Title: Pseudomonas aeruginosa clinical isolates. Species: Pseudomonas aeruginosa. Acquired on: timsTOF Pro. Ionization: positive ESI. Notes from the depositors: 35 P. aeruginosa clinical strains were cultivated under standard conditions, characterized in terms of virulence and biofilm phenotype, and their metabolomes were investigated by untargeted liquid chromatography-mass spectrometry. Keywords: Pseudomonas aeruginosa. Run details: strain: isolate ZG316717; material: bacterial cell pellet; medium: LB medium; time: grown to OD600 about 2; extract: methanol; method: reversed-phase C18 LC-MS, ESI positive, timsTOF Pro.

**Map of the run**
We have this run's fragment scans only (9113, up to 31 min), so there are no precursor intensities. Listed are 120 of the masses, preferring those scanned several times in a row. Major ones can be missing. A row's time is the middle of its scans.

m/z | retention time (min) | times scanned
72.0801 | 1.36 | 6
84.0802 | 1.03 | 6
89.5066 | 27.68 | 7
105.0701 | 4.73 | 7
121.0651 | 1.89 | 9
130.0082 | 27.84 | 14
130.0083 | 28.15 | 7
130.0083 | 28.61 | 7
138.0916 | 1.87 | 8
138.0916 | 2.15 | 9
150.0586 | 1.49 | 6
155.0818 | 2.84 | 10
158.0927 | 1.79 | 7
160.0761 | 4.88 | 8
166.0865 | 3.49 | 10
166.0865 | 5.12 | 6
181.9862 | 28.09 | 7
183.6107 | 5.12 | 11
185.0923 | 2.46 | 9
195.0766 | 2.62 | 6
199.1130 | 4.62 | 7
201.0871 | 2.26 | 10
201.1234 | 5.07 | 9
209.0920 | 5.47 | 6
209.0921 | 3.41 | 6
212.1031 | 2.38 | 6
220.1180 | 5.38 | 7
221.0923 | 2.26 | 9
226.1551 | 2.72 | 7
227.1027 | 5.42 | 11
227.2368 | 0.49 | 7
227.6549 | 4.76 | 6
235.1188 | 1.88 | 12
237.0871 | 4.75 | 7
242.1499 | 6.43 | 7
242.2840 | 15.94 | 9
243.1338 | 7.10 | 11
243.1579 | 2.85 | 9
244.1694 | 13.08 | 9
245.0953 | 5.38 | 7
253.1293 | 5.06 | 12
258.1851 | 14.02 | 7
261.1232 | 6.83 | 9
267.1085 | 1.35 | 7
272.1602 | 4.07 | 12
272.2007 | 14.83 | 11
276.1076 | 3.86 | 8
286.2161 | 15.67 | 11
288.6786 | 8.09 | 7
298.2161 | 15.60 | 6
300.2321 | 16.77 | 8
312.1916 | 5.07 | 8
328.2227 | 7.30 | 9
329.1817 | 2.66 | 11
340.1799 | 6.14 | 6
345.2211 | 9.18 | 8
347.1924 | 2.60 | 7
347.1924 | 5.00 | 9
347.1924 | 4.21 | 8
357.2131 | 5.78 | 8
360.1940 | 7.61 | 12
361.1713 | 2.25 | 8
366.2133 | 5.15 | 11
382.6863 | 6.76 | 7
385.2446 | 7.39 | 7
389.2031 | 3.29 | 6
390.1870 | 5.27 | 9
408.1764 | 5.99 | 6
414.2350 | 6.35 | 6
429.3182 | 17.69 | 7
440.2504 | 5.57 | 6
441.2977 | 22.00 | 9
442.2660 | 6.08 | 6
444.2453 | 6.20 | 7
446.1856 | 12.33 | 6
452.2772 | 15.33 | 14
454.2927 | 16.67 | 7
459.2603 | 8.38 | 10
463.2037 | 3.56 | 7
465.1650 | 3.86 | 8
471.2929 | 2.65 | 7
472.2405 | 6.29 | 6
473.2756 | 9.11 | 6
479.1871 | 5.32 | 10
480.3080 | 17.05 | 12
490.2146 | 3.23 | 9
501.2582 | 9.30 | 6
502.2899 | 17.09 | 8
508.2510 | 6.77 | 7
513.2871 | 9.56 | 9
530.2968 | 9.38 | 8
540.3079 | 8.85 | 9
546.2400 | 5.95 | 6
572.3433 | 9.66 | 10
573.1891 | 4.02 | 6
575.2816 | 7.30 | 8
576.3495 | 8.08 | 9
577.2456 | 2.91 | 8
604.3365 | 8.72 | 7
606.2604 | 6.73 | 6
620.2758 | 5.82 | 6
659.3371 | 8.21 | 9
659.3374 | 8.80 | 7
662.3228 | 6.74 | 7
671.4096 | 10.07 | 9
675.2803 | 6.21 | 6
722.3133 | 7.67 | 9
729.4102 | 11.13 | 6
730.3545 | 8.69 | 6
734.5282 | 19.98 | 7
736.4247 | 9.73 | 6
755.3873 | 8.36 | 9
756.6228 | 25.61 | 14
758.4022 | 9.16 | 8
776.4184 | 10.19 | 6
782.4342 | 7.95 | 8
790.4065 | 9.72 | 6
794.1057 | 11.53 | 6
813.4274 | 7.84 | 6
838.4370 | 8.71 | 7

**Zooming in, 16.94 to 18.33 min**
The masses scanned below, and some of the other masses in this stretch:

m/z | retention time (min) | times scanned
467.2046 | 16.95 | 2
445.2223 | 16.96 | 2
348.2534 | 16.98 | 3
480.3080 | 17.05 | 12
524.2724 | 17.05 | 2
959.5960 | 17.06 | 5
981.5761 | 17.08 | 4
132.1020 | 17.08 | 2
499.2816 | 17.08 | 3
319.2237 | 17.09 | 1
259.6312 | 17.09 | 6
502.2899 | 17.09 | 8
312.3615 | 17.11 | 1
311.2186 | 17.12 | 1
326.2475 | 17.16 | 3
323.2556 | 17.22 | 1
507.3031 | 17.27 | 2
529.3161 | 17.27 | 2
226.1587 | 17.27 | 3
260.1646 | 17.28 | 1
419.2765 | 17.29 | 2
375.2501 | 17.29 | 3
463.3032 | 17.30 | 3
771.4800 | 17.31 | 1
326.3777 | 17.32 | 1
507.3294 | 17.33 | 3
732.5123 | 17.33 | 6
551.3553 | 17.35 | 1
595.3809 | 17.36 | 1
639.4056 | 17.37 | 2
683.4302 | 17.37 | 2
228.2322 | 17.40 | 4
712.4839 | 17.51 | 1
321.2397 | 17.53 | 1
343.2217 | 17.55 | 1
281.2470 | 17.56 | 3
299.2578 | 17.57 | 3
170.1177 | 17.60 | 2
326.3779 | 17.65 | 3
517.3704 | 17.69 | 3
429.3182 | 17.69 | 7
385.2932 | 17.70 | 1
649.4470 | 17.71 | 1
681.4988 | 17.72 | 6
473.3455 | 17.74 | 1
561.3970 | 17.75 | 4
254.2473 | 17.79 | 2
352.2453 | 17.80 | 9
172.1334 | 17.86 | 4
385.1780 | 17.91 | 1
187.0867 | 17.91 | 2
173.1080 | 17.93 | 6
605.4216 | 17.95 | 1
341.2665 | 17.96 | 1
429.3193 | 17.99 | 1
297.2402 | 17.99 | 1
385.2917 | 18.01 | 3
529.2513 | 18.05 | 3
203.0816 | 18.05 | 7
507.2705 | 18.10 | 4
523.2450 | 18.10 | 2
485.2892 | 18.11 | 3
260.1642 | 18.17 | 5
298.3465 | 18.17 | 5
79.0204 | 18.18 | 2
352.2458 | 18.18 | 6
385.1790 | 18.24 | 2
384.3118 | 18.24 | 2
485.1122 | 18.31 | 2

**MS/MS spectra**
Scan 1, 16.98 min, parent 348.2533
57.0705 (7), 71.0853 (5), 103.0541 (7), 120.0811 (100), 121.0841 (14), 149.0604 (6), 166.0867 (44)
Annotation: [M+H]+ of N-Dodecanoylphenylalanine (C21H33NO3); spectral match. CCCCCCCCCCCC(=O)NC(Cc1ccccc1)C(=O)O Chain isomers are possible.
Annotated peaks:
- m/z 103.0541 C8H7+
- m/z 120.0811 C8H10N+
- m/z 149.0604 C9H9O2+
- m/z 166.0867 C9H12NO2+

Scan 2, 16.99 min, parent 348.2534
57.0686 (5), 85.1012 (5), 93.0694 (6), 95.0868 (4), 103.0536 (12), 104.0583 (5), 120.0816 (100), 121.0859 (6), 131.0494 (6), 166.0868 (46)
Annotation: Level 3: C21H33NO3 | [M+H]+ | N-Dodecanoylphenylalanine or isomer | C(CCCCC)CCCCCC(=O)NC(Cc1ccccc1)C(=O)O The spectrum does not place double bonds or branches.
Annotated peaks:
- m/z 85.1012 C6H13+
- m/z 103.0536 C8H7+
- m/z 120.0816 C8H10N+
- m/z 131.0494 C9H7O+
- m/z 166.0868 C9H12NO2+

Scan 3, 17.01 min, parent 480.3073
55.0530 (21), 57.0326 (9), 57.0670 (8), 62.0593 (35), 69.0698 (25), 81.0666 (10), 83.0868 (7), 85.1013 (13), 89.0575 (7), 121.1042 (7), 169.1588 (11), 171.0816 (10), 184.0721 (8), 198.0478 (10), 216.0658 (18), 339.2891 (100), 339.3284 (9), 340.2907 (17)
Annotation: Composition C23H47NO7P+; not identified further. Class: Glycerophospholipids.
Annotated peaks:
- m/z 57.0326 C3H5O+
- m/z 62.0593 C2H8NO+
- m/z 69.0698 C5H9+
- m/z 85.1013 C6H13+
- m/z 169.1588 C11H21O+
- m/z 339.2891 C21H39O3+

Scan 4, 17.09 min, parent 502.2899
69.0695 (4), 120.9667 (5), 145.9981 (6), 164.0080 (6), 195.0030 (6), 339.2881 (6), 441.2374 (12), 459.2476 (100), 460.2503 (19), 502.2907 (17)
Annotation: Composition C23H46NNaO7P+; not identified further. Class: Glycerophospholipids.
Annotated peaks:
- m/z 69.0695 C5H9+
- m/z 145.9981 C2H6NNaO3P+
- m/z 164.0080 C2H8NNaO4P+
- m/z 195.0030 C3H9NaO6P+
- m/z 441.2374 C21H39NaO6P+
- m/z 459.2476 C21H41NaO7P+
- m/z 502.2907 precursor

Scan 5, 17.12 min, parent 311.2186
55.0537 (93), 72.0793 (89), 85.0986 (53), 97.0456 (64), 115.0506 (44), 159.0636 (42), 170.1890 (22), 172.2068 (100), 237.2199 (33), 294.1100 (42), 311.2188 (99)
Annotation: Small ions: 55.0537 C4H7+.

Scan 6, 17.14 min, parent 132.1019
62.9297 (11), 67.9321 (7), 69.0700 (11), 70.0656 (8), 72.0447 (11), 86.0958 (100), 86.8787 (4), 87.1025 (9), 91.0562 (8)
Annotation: Tentatively Isoleucine, CCC(C)C(N)C(=O)O or a related isomer (C6H13NO2, [M+H]+).
Annotated peaks:
- m/z 69.0700 C5H9+
- m/z 70.0656 C4H8N+
- m/z 72.0447 C3H6NO+
- m/z 86.0958 C5H12N+

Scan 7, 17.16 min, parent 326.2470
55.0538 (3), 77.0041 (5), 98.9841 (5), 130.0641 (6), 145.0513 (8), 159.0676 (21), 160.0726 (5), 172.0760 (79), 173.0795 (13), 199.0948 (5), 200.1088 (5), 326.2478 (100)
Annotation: Likely formula C22H31NO ([M+H]+, ion C22H32NO+). This scan alone may not settle the call.
Annotated peaks:
- m/z 55.0538 C4H7+
- m/z 159.0676 C10H9NO+•
- m/z 172.0760 C11H10NO+
- m/z 326.2478 precursor
Ranked candidates for C22H31NO [M+H]+:
- 2-[(Z)-dodec-7-enyl]-1-methylquinolin-4-one, CCCCC=CCCCCCCc1cc(=O)c2ccccc2n1C, p=0.06
- 2-[(Z)-dodec-5-enyl]-1-methylquinolin-4-one, CCCCCCC=CCCCCc1cc(=O)c2ccccc2n1C, p=0.04
- none of these, p=0.90

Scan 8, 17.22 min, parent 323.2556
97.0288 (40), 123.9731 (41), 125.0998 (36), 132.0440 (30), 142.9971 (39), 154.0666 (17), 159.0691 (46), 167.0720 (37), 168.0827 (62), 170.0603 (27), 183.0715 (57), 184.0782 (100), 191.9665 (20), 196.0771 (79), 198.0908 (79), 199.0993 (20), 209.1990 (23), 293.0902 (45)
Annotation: Small ions: 97.0288 C5H5O2+.

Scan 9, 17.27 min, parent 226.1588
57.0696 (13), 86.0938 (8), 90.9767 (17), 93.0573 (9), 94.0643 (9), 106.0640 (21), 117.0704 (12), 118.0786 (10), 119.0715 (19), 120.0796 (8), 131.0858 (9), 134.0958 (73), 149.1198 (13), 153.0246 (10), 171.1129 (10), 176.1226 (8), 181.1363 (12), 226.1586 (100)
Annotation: Composition C16H20N+; not identified further.
Annotated peaks:
- m/z 57.0696 C4H9+
- m/z 93.0573 C6H7N+•
- m/z 94.0643 C6H8N+
- m/z 117.0704 C9H9+
- m/z 118.0786 C9H10+•
- m/z 131.0858 C10H11+
- m/z 134.0958 C9H12N+
- m/z 149.1198 C10H15N+•
- m/z 226.1586 precursor

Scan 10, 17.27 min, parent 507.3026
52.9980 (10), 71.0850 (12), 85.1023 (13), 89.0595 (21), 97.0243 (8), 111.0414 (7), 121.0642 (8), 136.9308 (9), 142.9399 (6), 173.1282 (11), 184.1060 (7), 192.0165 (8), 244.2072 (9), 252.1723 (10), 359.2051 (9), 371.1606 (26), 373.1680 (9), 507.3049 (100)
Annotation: Small ions: 89.0595 C4H9O2+, 71.0850 C5H11+.

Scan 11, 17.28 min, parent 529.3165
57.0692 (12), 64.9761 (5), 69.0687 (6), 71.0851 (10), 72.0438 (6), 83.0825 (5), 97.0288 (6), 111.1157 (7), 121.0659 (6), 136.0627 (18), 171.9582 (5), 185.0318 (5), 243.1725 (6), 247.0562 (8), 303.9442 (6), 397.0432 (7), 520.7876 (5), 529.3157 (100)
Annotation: Tentative composition C32H41N4O3+.

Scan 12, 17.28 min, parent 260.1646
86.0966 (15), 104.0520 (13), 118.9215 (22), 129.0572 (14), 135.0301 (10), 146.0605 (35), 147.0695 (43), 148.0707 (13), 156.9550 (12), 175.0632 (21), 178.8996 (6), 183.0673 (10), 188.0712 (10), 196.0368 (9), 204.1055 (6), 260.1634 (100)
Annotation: Composition C16H22NO2+; not identified further.

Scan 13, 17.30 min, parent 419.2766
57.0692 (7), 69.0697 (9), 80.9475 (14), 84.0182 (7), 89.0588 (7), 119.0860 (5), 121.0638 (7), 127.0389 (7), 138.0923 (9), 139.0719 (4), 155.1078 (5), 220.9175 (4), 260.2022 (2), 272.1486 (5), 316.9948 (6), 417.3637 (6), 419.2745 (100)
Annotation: Small ions: 138.0923 C8H12NO+, 119.0860 C9H11+, 69.0697 C5H9+, 57.0692 C4H9+.

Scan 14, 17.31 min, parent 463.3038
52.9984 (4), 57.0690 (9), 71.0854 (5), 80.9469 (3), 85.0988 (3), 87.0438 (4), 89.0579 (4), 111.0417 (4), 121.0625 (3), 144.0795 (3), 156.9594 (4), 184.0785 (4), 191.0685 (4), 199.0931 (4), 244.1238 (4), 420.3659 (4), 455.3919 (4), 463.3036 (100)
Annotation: Small ions: 87.0438 C4H7O2+, 71.0854 C5H11+, 57.0690 C4H9+.

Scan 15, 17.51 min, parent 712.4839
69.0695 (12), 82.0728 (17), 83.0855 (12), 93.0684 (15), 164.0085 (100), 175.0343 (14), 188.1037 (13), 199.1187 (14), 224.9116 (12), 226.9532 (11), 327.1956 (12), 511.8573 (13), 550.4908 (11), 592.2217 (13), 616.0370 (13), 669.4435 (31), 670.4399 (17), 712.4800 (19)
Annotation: Precursor loses C3H6 to 670.4399. Small ions: 83.0855 C6H11+, 69.0695 C5H9+.

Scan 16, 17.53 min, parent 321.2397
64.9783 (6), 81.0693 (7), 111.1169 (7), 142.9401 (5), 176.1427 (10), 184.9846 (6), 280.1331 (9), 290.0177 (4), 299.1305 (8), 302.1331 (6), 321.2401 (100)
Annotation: Composition C18H34NaO3+; not identified further. This ion alone may not settle the call.

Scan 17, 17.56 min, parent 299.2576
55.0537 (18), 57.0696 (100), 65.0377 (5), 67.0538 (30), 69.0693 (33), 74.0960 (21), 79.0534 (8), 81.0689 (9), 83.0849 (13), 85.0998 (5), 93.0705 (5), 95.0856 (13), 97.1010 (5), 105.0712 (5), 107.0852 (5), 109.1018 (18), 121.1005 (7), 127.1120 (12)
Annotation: Composition C18H35O3+; not identified further.
Annotated peaks:
- m/z 55.0537 C4H7+
- m/z 57.0696 C4H9+
- m/z 65.0377 C5H5+
- m/z 67.0538 C5H7+
- m/z 69.0693 C5H9+
- m/z 79.0534 C6H7+
- m/z 83.0849 C6H11+
- m/z 93.0705 C7H9+
- m/z 95.0856 C7H11+
- m/z 97.1010 C7H13+
- m/z 107.0852 C8H11+
- m/z 109.1018 C8H13+
- m/z 121.1005 C9H13+
- m/z 127.1120 C8H15O+

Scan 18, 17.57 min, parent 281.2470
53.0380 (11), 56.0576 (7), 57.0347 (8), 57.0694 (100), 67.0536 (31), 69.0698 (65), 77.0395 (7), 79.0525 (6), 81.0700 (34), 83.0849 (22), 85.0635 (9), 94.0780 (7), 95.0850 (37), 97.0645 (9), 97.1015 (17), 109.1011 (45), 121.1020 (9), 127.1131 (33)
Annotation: Composition C18H33O2+; not identified further. Class: Fatty Acyls.
Annotated peaks:
- m/z 53.0380 C4H5+
- m/z 57.0694 C4H9+
- m/z 67.0536 C5H7+
- m/z 69.0698 C5H9+
- m/z 77.0395 C6H5+
- m/z 81.0700 C6H9+
- m/z 83.0849 C6H11+
- m/z 95.0850 C7H11+
- m/z 97.0645 C6H9O+
- m/z 97.1015 C7H13+
- m/z 109.1011 C8H13+
- m/z 121.1020 C9H13+
Ranked candidates for C18H34O3 [M+H-H2O]+:
- 11-Oxooctadecanoic acid, CCCCCCCC(=O)CCCCCCCCCC(=O)O, p=0.37
- none of these, p=0.63

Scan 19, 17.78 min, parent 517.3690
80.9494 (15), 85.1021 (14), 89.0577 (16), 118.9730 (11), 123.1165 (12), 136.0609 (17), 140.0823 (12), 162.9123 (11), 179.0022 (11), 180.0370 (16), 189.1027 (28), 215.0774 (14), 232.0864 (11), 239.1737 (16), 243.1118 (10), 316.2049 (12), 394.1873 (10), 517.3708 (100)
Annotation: Small ions: 123.1165 C9H15+, 85.1021 C6H13+.

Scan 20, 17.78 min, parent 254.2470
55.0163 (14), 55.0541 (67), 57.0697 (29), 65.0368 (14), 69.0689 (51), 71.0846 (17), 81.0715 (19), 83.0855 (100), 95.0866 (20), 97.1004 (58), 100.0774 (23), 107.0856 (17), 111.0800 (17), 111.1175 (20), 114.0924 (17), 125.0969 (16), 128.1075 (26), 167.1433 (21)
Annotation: Composition C16H32NO+; not identified further.
Annotated peaks:
- m/z 55.0541 C4H7+
- m/z 57.0697 C4H9+
- m/z 69.0689 C5H9+
- m/z 71.0846 C5H11+
- m/z 83.0855 C6H11+
- m/z 97.1004 C7H13+
- m/z 107.0856 C8H11+
- m/z 111.0800 C7H11O+
- m/z 111.1175 C8H15+
- m/z 114.0924 C6H12NO+
- m/z 125.0969 C8H13O+
- m/z 128.1075 C7H14NO+
- m/z 167.1433 C11H19O+

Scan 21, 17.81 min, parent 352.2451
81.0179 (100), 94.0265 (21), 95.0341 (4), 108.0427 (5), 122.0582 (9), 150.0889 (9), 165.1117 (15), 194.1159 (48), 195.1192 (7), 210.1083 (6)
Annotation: Likely formula C18H35NO4 ([M+Na]+, ion C18H35NNaO4+).
Annotated peaks:
- m/z 94.0265 C3H5NNaO+
- m/z 95.0341 C2H7O4+
- m/z 108.0427 C4H7NNaO+
- m/z 122.0582 C5H9NNaO+
- m/z 150.0889 C7H13NNaO+
- m/z 165.1117 C7H17O4+
- m/z 194.1159 C9H17NNaO2+
Ranked candidates for C18H35NO4 [M+Na]+:
- CCCCCCCCC1OOC(CCCCCCCC(N)=O)O1 (in silico), p=0.19
- none of these, p=0.81

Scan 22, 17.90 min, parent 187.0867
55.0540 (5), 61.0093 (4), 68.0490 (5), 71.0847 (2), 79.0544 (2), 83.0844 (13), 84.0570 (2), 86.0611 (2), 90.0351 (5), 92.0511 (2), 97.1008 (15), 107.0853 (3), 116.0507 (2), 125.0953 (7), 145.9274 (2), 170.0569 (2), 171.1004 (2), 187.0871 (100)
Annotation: Tentative composition C11H11N2O+.

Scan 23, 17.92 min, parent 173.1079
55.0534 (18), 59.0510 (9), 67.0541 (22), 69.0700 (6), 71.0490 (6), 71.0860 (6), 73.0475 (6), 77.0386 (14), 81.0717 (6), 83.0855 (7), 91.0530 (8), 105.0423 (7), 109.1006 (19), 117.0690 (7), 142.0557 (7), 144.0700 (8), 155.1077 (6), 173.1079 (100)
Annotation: Composition C11H13N2+; not identified further. This scan alone may not settle the call.

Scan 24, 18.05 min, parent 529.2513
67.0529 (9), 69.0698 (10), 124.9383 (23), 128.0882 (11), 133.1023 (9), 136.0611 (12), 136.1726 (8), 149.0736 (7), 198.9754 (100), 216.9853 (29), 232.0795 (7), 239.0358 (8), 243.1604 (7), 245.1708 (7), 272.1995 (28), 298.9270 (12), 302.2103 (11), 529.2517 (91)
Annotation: Small ions: 69.0698 C5H9+.

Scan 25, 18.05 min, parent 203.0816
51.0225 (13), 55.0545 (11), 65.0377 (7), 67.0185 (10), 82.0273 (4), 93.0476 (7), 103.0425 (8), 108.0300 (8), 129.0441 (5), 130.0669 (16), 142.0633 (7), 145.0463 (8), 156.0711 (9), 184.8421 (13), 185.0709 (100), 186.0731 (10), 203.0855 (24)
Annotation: Likely Vasicinone, O=c1c2ccccc2nc2n1CCC2O (C11H10N2O2, [M+H]+). Class: Diazanaphthalenes. This scan alone may not settle the call.
Annotated peaks:
- m/z 51.0225 C4H3+
- m/z 55.0545 C4H7+
- m/z 65.0377 C5H5+
- m/z 67.0185 C4H3O+
- m/z 129.0441 C8H5N2+
- m/z 185.0709 C11H9N2O+
Ranked candidates for C11H10N2O2 [M+H]+:
- Vasicinone, O=c1c2ccccc2nc2n1CCC2O, p=0.83
- none of these, p=0.17

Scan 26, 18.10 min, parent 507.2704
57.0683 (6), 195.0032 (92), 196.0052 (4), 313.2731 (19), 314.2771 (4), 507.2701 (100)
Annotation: Likely the lipid LPG 16:0 (C22H45O9P, [M+Na]+).
Annotated peaks:
- m/z 195.0032 C3H9NaO6P+
- m/z 313.2731 C19H37O3+
- m/z 507.2701 precursor

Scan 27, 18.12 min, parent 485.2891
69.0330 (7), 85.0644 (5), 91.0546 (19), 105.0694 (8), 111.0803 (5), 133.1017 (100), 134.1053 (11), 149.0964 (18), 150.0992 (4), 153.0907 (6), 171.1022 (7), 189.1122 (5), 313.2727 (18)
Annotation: Comes out with scan 26, and together they fit one molecule, C22H45O9P, as [M+Na]+ there and [M+H]+ here. Without that clue: Likely CCCc1ccc(C2OC(C(O)CO)C3OC(c4ccc(CCC)cc4)OC(CCC)C3O2)cc1 (C29H40O6, [M+H]+). Class: Benzene and substituted derivatives.
Annotated peaks:
- m/z 69.0330 C4H5O+
- m/z 85.0644 C5H9O+
- m/z 91.0546 C7H7+ benzyl/tropylium
- m/z 105.0694 C8H9+
- m/z 111.0803 C7H11O+
- m/z 133.1017 C10H13+
- m/z 149.0964 C10H13O+
- m/z 153.0907 C9H13O2+
- m/z 171.1022 C9H15O3+
- m/z 189.1122 C9H17O4+
Ranked candidates for C29H40O6 [M+H]+:
- CCCc1ccc(C2OC(C(O)CO)C3OC(c4ccc(CCC)cc4)OC(CCC)C3O2)cc1, p=0.72
- none of these, p=0.28

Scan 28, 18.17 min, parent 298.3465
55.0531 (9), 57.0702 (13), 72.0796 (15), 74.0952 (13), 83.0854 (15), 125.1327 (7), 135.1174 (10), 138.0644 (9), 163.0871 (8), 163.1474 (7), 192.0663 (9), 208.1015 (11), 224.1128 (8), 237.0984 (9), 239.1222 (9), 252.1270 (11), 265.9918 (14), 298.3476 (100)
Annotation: Tentative composition C20H44N+.

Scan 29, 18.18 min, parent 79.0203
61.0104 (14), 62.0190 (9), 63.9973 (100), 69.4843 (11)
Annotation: Composition C2H7OS+; not identified further.
Annotated peaks:
- m/z 61.0104 C2H5S+
Ranked candidates for C2H6OS [M+H]+:
- Dimethyl sulfoxide, C[S+](C)[O-], p=0.09
- 2-Mercaptoethanol, OCCS, p=0.07
- methylsulfanyloxymethane, COSC, p=0.04
- C=S(C)O, p=0.04
- 1-sulfanylethanol, CC(O)S, p=0.04
- none of these, p=0.72

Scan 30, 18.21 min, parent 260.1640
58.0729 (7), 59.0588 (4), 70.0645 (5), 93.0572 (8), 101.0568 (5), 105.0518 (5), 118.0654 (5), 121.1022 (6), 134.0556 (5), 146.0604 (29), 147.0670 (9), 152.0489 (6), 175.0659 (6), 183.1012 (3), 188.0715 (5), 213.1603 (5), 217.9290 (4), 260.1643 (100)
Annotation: Likely 2-heptyl-3-hydroxy-4(1H)-Quinolone, CCCCCCCc1nc2ccccc2c(O)c1O (C16H21NO2, [M+H]+).
Annotated peaks:
- m/z 70.0645 C4H8N+
- m/z 93.0572 C6H7N+•
- m/z 118.0654 C8H8N+
- m/z 121.1022 C9H13+
- m/z 146.0604 C9H8NO+
- m/z 147.0670 C9H9NO+•
- m/z 188.0715 C11H10NO2+
- m/z 260.1643 precursor
Ranked candidates for C16H21NO2 [M+H]+:
- 2-heptyl-3-hydroxy-4(1H)-Quinolone, CCCCCCCc1nc2ccccc2c(O)c1O, p=0.77
- none of these, p=0.23

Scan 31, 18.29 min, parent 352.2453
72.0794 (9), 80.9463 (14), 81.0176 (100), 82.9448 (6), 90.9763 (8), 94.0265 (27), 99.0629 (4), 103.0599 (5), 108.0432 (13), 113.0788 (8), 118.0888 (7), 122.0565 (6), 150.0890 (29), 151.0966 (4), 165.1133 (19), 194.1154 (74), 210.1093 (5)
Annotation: Likely formula C18H35NO4 ([M+Na]+, ion C18H35NNaO4+).
Annotated peaks:
- m/z 94.0265 C3H5NNaO+
- m/z 150.0890 C7H13NNaO+
- m/z 151.0966 C6H15O4+
- m/z 194.1154 C9H17NNaO2+
- m/z 210.1093 C9H17NNaO3+
Ranked candidates for C18H35NO4 [M+Na]+:
- CCCCCCCCC1OOC(CCCCCCCC(N)=O)O1 (in silico), p=0.19
- none of these, p=0.81

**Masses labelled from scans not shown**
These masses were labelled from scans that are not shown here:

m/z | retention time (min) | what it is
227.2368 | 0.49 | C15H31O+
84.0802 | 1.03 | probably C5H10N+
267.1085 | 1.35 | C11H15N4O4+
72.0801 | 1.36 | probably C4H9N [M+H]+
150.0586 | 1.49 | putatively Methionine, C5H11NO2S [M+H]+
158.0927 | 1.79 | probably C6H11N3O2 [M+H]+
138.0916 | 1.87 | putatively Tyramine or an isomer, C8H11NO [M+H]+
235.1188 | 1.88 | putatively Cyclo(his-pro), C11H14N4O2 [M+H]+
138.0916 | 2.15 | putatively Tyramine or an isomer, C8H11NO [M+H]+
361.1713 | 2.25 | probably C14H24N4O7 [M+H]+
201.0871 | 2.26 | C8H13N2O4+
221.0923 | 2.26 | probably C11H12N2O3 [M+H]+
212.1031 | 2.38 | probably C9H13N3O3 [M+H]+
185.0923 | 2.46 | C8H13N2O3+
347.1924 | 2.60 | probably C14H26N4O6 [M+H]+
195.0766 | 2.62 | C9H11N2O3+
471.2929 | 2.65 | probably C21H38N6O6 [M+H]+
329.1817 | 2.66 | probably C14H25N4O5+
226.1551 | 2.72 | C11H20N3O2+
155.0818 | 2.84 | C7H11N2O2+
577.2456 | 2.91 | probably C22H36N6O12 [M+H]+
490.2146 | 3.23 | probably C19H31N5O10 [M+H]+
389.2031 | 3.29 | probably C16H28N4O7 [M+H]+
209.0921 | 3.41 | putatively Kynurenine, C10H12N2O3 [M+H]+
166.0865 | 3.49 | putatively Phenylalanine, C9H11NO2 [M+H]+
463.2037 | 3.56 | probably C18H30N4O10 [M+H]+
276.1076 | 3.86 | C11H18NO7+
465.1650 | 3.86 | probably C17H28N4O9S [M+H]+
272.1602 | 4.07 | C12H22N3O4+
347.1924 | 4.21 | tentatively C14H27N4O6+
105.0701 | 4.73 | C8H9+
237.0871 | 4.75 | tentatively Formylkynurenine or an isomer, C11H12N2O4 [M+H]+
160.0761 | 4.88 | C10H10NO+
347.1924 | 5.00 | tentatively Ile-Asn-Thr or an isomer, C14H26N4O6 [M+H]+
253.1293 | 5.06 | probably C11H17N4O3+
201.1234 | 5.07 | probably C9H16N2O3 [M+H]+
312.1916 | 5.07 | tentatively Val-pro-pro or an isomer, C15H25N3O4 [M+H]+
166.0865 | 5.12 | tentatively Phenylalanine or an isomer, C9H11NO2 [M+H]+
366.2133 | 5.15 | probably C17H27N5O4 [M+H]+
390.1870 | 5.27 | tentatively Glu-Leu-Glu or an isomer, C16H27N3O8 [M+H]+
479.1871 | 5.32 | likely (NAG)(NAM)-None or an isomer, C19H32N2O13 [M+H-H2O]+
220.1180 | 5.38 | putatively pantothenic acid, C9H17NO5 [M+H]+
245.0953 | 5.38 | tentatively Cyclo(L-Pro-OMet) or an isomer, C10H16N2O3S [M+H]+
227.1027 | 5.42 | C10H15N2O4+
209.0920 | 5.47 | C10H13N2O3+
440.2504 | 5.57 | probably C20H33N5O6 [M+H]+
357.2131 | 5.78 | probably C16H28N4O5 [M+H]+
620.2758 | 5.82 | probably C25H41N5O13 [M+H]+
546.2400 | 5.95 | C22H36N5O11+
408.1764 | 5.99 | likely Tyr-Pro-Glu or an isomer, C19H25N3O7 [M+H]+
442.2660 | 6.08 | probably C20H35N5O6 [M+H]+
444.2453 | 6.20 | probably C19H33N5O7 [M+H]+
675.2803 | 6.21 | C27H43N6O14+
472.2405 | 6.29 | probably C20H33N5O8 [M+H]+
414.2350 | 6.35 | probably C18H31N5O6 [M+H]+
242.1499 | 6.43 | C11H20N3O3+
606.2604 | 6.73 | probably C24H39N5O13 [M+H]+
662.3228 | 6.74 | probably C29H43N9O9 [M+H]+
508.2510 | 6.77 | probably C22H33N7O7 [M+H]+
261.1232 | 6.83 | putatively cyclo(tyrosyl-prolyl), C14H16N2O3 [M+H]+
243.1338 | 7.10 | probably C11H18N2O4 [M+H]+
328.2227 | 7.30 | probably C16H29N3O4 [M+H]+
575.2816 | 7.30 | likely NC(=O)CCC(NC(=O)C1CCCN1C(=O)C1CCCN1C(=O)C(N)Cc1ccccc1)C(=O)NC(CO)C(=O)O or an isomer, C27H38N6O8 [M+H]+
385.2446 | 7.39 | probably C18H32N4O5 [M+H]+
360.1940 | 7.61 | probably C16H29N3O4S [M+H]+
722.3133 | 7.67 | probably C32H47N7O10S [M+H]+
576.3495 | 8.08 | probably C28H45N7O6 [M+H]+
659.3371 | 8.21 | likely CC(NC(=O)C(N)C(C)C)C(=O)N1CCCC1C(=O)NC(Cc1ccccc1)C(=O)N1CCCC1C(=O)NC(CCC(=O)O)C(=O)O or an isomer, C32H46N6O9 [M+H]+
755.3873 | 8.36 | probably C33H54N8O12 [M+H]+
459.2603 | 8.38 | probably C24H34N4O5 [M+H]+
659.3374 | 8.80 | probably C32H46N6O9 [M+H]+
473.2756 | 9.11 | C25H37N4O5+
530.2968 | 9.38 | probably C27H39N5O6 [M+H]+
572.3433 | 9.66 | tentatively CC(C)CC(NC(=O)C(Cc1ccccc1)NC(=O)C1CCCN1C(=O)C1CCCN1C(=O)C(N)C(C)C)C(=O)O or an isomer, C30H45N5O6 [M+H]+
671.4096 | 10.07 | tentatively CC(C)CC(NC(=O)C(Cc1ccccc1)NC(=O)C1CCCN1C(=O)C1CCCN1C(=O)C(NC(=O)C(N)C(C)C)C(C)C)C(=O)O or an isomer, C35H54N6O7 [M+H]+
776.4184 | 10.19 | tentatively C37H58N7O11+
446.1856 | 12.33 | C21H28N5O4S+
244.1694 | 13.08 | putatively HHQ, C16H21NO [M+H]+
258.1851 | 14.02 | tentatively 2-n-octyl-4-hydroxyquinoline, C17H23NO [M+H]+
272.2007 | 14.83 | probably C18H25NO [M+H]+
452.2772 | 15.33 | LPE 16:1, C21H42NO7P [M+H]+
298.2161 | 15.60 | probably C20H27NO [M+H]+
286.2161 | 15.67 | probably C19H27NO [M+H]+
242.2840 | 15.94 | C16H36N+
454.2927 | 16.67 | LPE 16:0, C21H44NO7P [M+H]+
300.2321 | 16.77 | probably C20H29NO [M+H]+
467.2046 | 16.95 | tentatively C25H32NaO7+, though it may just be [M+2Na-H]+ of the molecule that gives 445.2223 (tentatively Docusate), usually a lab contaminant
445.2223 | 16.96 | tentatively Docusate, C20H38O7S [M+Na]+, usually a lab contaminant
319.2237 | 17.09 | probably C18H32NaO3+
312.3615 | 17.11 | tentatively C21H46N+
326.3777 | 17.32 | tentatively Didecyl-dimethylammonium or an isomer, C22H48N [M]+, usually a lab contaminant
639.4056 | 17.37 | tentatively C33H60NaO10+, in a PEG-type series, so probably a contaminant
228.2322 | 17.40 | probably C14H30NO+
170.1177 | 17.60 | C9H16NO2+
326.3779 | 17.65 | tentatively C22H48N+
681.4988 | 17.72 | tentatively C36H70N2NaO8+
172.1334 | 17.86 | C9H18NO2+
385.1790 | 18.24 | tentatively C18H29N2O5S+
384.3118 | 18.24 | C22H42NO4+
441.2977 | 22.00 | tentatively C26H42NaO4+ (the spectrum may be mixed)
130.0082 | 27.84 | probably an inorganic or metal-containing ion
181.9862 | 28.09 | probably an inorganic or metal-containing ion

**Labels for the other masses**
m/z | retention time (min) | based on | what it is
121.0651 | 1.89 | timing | probably [M+H-NH3]+ of the molecule that gives 138.0916 (putatively Tyramine or an isomer)
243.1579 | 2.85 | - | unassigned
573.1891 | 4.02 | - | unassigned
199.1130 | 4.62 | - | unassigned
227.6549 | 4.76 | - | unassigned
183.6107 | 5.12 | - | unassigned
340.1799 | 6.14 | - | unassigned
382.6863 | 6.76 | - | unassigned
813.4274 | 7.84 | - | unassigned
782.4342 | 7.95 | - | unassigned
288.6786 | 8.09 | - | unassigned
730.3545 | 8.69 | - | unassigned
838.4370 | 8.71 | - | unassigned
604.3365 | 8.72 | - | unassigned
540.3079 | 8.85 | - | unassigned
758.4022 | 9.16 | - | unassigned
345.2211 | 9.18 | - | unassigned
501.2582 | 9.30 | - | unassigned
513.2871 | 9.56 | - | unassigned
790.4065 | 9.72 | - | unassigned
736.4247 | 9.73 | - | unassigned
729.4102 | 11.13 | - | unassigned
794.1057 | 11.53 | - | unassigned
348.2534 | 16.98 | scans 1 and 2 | putatively N-Dodecanoylphenylalanine or an isomer, C21H33NO3 [M+H]+
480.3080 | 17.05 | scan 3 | C23H47NO7P+
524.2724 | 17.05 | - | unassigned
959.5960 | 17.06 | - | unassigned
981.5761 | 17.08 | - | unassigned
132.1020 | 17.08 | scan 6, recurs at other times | tentatively Isoleucine or an isomer, C6H13NO2 [M+H]+ (perhaps background, or a peak's tail)
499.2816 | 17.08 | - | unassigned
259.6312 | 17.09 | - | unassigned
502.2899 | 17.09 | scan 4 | C23H46NNaO7P+
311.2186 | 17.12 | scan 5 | unassigned
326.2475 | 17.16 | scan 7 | probably C22H31NO [M+H]+
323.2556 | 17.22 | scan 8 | unassigned
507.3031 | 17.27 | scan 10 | unassigned
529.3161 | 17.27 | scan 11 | tentatively C32H41N4O3+
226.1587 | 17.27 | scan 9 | C16H20N+
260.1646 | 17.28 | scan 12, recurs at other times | probably C16H22NO2+ (perhaps background, or a peak's tail)
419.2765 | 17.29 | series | likely a PEG-type polymer or detergent, in a series 44.026 Da apart in neutral mass
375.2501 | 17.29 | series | likely a PEG-type polymer or detergent, in a series 44.026 Da apart in neutral mass
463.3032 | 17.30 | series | likely a PEG-type polymer or detergent, in a series 44.026 Da apart in neutral mass
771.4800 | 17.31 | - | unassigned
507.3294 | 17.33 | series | likely a PEG-type polymer or detergent, in a series 44.026 Da apart in neutral mass
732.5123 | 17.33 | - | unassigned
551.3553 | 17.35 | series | likely a PEG-type polymer or detergent, in a series 44.026 Da apart in neutral mass
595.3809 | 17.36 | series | likely a PEG-type polymer or detergent, in a series 44.026 Da apart in neutral mass
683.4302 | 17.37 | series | likely a PEG-type polymer or detergent, in a series 44.026 Da apart in neutral mass
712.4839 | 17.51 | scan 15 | unassigned
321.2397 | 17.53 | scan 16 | probably C18H34NaO3+
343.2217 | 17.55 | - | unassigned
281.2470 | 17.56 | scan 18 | C18H33O2+
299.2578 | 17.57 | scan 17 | C18H35O3+
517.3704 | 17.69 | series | likely a PEG-type polymer or detergent, in a series 44.026 Da apart in neutral mass
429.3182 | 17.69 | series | likely a PEG-type polymer or detergent, in a series 44.026 Da apart in neutral mass
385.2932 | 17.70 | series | likely a PEG-type polymer or detergent, in a series 44.026 Da apart in neutral mass
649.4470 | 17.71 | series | likely a PEG-type polymer or detergent, in a series 44.026 Da apart in neutral mass
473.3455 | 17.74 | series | likely a PEG-type polymer or detergent, in a series 44.026 Da apart in neutral mass
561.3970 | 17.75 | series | likely a PEG-type polymer or detergent, in a series 44.026 Da apart in neutral mass
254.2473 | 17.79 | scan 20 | C16H32NO+
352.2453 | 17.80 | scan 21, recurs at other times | probably C18H35NO4 [M+Na]+ (perhaps background, or a peak's tail)
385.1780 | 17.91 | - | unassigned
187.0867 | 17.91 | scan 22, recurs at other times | tentatively C11H11N2O+ (perhaps background, or a peak's tail)
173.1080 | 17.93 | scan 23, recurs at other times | probably C11H13N2+ (perhaps background, or a peak's tail)
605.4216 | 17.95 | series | likely a PEG-type polymer or detergent, in a series 44.026 Da apart in neutral mass
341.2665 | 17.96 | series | likely a PEG-type polymer or detergent, in a series 44.026 Da apart in neutral mass
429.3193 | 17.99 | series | likely a PEG-type polymer or detergent, in a series 44.026 Da apart in neutral mass
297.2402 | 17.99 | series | likely a PEG-type polymer or detergent, in a series 44.026 Da apart in neutral mass
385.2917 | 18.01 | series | likely a PEG-type polymer or detergent, in a series 44.026 Da apart in neutral mass
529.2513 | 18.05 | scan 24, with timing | probably [M+2Na-H]+ of the molecule that gives 485.2892 (C29H40O6)
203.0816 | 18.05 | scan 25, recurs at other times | likely Vasicinone, C11H10N2O2 [M+H]+ (perhaps background, or a peak's tail)
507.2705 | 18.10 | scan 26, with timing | likely LPG 16:0, C22H45O9P [M+Na]+, though it may just be [M+Na]+ of the molecule that gives 485.2892 (C29H40O6)
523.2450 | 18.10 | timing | probably [M+K]+ of the molecule that gives 485.2892 (C29H40O6)
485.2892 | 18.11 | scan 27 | likely CCCc1ccc(C2OC(C(O)CO)C3OC(c4ccc(CCC)cc4)OC(CCC)C3O2)cc1, C29H40O6 [M+H]+
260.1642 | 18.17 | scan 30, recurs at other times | likely 2-heptyl-3-hydroxy-4(1H)-Quinolone, C16H21NO2 [M+H]+ (perhaps background, or a peak's tail)
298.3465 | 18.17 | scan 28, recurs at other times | tentatively C20H44N+ (perhaps background, or a peak's tail)
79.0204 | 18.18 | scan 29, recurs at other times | C2H7OS+ (perhaps background, or a peak's tail)
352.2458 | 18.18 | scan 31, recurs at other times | probably C18H35NO4 [M+Na]+ (perhaps background, or a peak's tail)
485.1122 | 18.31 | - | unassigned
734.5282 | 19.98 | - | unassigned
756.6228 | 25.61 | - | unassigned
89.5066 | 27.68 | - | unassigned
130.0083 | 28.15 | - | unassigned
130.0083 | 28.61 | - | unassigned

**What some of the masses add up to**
- At 1.87 min, 2 masses probably come from one molecule, putatively Tyramine or an isomer (C8H11NO): 138.0916 [M+H]+ and 121.0651 [M+H-NH3]+.
- At 18.11 min, 3 masses probably come from one molecule, likely CCCc1ccc(C2OC(C(O)CO)C3OC(c4ccc(CCC)cc4)OC(CCC)C3O2)cc1 (C29H40O6): 485.2892 [M+H]+, 523.2450 [M+K]+ and 529.2513 [M+2Na-H]+.